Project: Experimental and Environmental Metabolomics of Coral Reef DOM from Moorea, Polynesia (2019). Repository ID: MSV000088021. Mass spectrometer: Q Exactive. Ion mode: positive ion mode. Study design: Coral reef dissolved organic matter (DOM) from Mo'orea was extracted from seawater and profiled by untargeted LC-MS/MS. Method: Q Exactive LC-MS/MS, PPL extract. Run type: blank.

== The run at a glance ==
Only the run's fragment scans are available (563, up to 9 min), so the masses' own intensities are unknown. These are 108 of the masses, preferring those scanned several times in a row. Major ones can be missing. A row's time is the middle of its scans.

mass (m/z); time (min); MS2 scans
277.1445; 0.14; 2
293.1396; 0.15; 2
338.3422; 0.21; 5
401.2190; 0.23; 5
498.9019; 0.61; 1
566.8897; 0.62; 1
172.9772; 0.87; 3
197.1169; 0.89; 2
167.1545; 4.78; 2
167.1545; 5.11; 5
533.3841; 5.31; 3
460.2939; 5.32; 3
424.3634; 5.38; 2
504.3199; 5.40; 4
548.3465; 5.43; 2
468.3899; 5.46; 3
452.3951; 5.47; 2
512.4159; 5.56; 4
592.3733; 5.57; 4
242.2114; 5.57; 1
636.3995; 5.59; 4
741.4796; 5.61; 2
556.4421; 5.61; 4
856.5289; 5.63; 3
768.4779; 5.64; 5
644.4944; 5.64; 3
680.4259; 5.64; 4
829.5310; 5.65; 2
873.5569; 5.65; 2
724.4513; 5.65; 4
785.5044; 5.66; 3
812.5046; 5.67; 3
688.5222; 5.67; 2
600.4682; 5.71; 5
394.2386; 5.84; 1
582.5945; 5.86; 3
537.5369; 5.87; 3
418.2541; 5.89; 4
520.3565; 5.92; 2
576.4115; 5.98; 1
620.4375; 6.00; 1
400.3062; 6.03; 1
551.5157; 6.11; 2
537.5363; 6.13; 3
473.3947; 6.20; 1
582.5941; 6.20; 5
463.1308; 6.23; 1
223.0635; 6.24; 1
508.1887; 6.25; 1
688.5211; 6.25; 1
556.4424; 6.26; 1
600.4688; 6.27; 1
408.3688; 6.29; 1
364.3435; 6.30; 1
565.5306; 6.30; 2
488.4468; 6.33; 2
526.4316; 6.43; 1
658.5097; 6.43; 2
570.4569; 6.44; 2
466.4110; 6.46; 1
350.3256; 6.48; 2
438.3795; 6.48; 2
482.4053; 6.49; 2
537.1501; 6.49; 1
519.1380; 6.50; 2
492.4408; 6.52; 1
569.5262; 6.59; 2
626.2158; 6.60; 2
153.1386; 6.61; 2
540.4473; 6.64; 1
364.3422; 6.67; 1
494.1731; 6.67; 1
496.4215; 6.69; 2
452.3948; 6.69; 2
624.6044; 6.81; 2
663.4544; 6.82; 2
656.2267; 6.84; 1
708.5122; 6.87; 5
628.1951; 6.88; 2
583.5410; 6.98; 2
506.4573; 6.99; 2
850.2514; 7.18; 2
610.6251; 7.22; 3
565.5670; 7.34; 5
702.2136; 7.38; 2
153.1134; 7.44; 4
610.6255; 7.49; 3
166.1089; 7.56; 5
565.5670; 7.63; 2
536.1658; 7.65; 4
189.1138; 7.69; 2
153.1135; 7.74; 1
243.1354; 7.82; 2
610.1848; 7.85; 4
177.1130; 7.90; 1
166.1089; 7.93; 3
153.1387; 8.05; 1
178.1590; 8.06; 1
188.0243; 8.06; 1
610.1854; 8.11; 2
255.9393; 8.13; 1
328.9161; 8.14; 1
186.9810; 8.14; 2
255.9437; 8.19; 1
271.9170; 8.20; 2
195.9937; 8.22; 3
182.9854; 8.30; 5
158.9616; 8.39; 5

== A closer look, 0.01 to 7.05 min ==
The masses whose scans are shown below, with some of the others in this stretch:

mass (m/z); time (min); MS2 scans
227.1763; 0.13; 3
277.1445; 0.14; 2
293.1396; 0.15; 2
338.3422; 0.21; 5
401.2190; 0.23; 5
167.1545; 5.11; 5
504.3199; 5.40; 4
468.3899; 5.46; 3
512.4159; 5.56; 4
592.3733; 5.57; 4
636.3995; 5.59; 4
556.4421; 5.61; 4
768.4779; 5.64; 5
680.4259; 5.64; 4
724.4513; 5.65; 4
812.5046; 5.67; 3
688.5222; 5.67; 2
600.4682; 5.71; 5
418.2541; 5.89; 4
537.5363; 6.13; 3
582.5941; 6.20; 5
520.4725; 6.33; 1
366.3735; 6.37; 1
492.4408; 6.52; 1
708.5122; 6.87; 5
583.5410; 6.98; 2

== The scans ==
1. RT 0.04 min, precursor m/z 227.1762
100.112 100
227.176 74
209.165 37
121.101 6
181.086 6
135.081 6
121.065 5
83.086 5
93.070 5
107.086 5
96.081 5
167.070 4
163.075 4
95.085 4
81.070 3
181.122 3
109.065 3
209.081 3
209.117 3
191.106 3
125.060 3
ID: Ion formula C12H23N2O2+; adduct and structure open.
Candidates for C12H22N2O2 [M+H]+, with the chance of each: 13% 1,8-diazacyclotetradecane-2,7-dione, O=C1CCCCC(=O)NCCCCCCN1 | 87% not listed
Peak formulas, by exact mass: 227.176 C12H23N2O2+ (precursor) | 209.165 C12H21N2O+ loss of H2O | 135.081 C9H11O+ | 121.101 C9H13+ loss of C3H10N2O2 | 121.065 C8H9O+ | 107.086 C8H11+ loss of C4H12N2O2 | 100.112 C6H14N+ loss of C6H9NO2 | 96.081 C6H10N+ loss of C6H13NO2 | 93.070 C7H9+ loss of C5H14N2O2 | 83.086 C6H11+ loss of C6H12N2O2

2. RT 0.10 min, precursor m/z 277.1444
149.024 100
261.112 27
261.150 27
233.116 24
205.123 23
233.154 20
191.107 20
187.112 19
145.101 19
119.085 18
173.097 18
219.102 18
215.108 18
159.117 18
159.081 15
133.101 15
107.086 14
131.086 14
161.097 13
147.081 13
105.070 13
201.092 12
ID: Ion formula C16H21O4+; adduct and structure open.
Peak formulas, by exact mass: 261.112 C15H17O4+ loss of CH4 | 233.154 C15H21O2+ loss of CO2 | 219.102 C13H15O3+ loss of C3H6O | 215.108 C14H15O2+ loss of C2H6O2 | 205.123 C13H17O2+ loss of C3H4O2 | 201.092 C13H13O2+ loss of C3H8O2 | 191.107 C12H15O2+ loss of C4H6O2 | 187.112 C13H15O+ loss of C3H6O3 | 173.097 C12H13O+ loss of C4H8O3 | 161.097 C11H13O+ loss of C5H8O3 | 159.117 C12H15+ loss of C4H6O4 | 159.081 C11H11O+ loss of C5H10O3 | 149.024 C8H5O3+ loss of C8H16O | 147.081 C10H11O+ loss of C6H10O3 | 145.101 C11H13+ loss of C5H8O4 | 133.101 C10H13+ loss of C6H8O4 | 131.086 C10H11+ loss of C6H10O4 | 119.085 C9H11+ loss of C7H10O4 | 107.086 C8H11+ loss of C8H10O4 | 105.070 C8H9+ loss of C8H12O4

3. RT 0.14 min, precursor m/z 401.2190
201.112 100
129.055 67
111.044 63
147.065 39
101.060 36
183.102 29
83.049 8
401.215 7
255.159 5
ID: Ion formula C20H33O8+; adduct and structure open.
Peak formulas, by exact mass: 401.215 C20H33O8+ (precursor) | 255.159 C14H23O4+ loss of C6H10O4 | 201.112 C10H17O4+ | 183.102 C10H15O3+ | 147.065 C6H11O4+ | 129.055 C6H9O3+ | 111.044 C6H7O2+ | 101.060 C5H9O2+ | 83.049 C5H7O+

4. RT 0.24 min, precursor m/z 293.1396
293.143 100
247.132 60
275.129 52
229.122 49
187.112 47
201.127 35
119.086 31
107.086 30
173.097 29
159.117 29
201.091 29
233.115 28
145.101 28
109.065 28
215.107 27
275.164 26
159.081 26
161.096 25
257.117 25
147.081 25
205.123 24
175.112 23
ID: Level 3: related to the [M+H]+ ion of Damsin, C=C1C(=O)OC2C1CCC(C)C1CCC(=O)C12C, with +CO2 (+43.9898 Da). So [M+H]+ of C16H20O5. The link is tentative.
Peak formulas, by exact mass: 275.129 C16H19O4+ loss of H2O | 257.117 C16H17O3+ loss of 2 H2O | 247.132 C15H19O3+ loss of CH2O2 | 229.122 C15H17O2+ loss of CH2O2 + H2O | 215.107 C14H15O2+ loss of C2H6O3 | 205.123 C13H17O2+ loss of C3H4O3 | 201.091 C13H13O2+ loss of C3H8O3 | 187.112 C13H15O+ loss of C3H6O4 | 175.112 C12H15O+ loss of C4H6O4 | 173.097 C12H13O+ loss of C4H8O4 | 161.096 C11H13O+ loss of C5H8O4 | 159.117 C12H15+ loss of C4H6O5 | 147.081 C10H11O+ loss of C6H10O4 | 145.101 C11H13+ loss of C5H8O5 | 119.086 C9H11+ loss of C7H10O5 | 109.065 C7H9O+ loss of C9H12O4 | 107.086 C8H11+ loss of C8H10O5

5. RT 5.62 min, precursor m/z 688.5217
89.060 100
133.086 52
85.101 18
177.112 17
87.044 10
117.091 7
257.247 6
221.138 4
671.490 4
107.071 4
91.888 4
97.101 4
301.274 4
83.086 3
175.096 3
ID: Likely formula C34H70O12 ([M+NH4]+, ion C34H74NO12+). Class: Organooxygen compounds.
Candidates for C34H70O12 [M+NH4]+, with the chance of each: 46% CCCCCCCCCCCCOCCOCCOCCOCCOCCOCCOCCOCCOCCOCCOCCO | 6% CCCCCCCCCCOCC(C)OCC(C)OCCOCCOCCOCCOCCOCCOCCOCCOCCO (in silico) | 48% not listed
Peak formulas, by exact mass: 257.247 C16H33O2+ | 221.138 C10H21O5+ | 177.112 C8H17O4+ | 133.086 C6H13O3+ | 117.091 C6H13O2+ | 89.060 C4H9O2+ | 87.044 C4H7O2+ | 85.101 C6H13+

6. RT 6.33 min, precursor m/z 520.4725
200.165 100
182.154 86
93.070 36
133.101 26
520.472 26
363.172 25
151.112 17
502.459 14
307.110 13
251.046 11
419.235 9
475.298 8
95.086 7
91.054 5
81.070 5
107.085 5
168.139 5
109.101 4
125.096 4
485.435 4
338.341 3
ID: Ion formula C33H62NO3+; adduct and structure open.
Peak formulas, by exact mass: 520.472 C33H62NO3+ (precursor) | 200.165 C11H22NO2+ | 182.154 C11H20NO+ | 168.139 C10H18NO+ | 151.112 C10H15O+ | 133.101 C10H13+ | 125.096 C8H13O+ | 109.101 C8H13+ | 107.085 C8H11+ | 95.086 C7H11+ | 93.070 C7H9+ | 91.054 C7H7+ | 81.070 C6H9+

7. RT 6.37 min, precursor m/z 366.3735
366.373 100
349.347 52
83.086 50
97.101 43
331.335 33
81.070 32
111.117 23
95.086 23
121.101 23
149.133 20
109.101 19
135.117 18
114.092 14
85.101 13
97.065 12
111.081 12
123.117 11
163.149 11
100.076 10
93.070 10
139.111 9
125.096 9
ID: Likely formula C24H47NO ([M+H]+, ion C24H48NO+).
Peak formulas, by exact mass: 366.373 C24H48NO+ (precursor) | 349.347 C24H45O+ loss of NH3 | 331.335 C24H43+ loss of H2O + NH3 | 163.149 C12H19+ | 149.133 C11H17+ | 139.111 C9H15O+ | 135.117 C10H15+ | 125.096 C8H13O+ | 123.117 C9H15+ | 121.101 C9H13+ | 114.092 C6H12NO+ | 111.117 C8H15+ | 111.081 C7H11O+ | 109.101 C8H13+ | 100.076 C5H10NO+ | 97.101 C7H13+ | 97.065 C6H9O+ | 95.086 C7H11+ | 93.070 C7H9+ | 85.101 C6H13+ | 83.086 C6H11+ | 81.070 C6H9+

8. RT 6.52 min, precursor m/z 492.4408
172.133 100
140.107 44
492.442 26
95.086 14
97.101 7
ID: Ion formula C31H58NO3+; adduct and structure open.
Peak formulas, by exact mass: 492.442 C31H58NO3+ (precursor) | 172.133 C9H18NO2+ | 140.107 C8H14NO+ | 97.101 C7H13+ | 95.086 C7H11+

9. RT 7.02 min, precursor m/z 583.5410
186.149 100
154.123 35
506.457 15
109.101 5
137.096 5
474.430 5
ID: Precursor ion composition C35H71N2O4+; no structure assigned.
Peak formulas, by exact mass: 506.457 C32H60NO3+ | 186.149 C10H20NO2+ | 154.123 C9H16NO+ | 137.096 C9H13O+ | 109.101 C8H13+

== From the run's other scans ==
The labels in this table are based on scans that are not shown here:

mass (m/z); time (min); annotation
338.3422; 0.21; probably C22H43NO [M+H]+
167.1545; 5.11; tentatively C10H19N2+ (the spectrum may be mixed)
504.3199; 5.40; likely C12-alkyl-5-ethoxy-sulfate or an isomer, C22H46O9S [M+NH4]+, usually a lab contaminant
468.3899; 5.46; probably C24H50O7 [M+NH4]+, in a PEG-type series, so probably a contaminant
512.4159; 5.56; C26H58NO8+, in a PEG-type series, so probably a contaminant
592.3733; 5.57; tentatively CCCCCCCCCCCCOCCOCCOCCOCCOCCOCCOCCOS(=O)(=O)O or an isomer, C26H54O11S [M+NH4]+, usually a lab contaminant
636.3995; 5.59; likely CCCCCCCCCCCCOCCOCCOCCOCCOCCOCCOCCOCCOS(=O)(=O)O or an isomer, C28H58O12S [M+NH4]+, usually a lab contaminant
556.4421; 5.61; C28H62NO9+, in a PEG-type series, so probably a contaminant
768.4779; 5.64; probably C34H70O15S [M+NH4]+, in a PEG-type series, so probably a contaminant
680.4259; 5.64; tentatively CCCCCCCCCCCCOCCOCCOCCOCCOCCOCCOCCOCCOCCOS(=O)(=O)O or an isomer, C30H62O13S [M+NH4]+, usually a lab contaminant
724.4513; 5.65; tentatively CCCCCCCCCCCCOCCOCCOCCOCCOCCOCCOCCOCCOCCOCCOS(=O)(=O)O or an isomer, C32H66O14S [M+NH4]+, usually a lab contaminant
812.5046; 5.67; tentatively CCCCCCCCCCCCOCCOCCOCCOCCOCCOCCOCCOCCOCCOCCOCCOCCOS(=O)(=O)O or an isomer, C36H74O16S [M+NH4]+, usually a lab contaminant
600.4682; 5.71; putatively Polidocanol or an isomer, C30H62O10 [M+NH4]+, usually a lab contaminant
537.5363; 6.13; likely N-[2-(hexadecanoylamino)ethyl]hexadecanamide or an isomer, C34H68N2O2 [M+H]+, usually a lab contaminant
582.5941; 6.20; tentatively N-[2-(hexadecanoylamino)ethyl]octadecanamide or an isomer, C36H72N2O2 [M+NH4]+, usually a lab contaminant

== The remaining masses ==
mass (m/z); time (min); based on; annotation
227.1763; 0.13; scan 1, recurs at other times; C12H23N2O2+ (perhaps background, or a peak's tail)
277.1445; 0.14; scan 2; C16H21O4+
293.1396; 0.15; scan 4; probably C16H20O5 [M+H]+
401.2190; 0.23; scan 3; C20H33O8+
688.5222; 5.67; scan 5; probably C34H70O12 [M+NH4]+, in a PEG-type series, so probably a contaminant
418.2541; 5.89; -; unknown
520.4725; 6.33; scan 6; C33H62NO3+
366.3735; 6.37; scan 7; probably C24H47NO [M+H]+
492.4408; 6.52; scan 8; C31H58NO3+
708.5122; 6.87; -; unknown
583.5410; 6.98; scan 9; C35H71N2O4+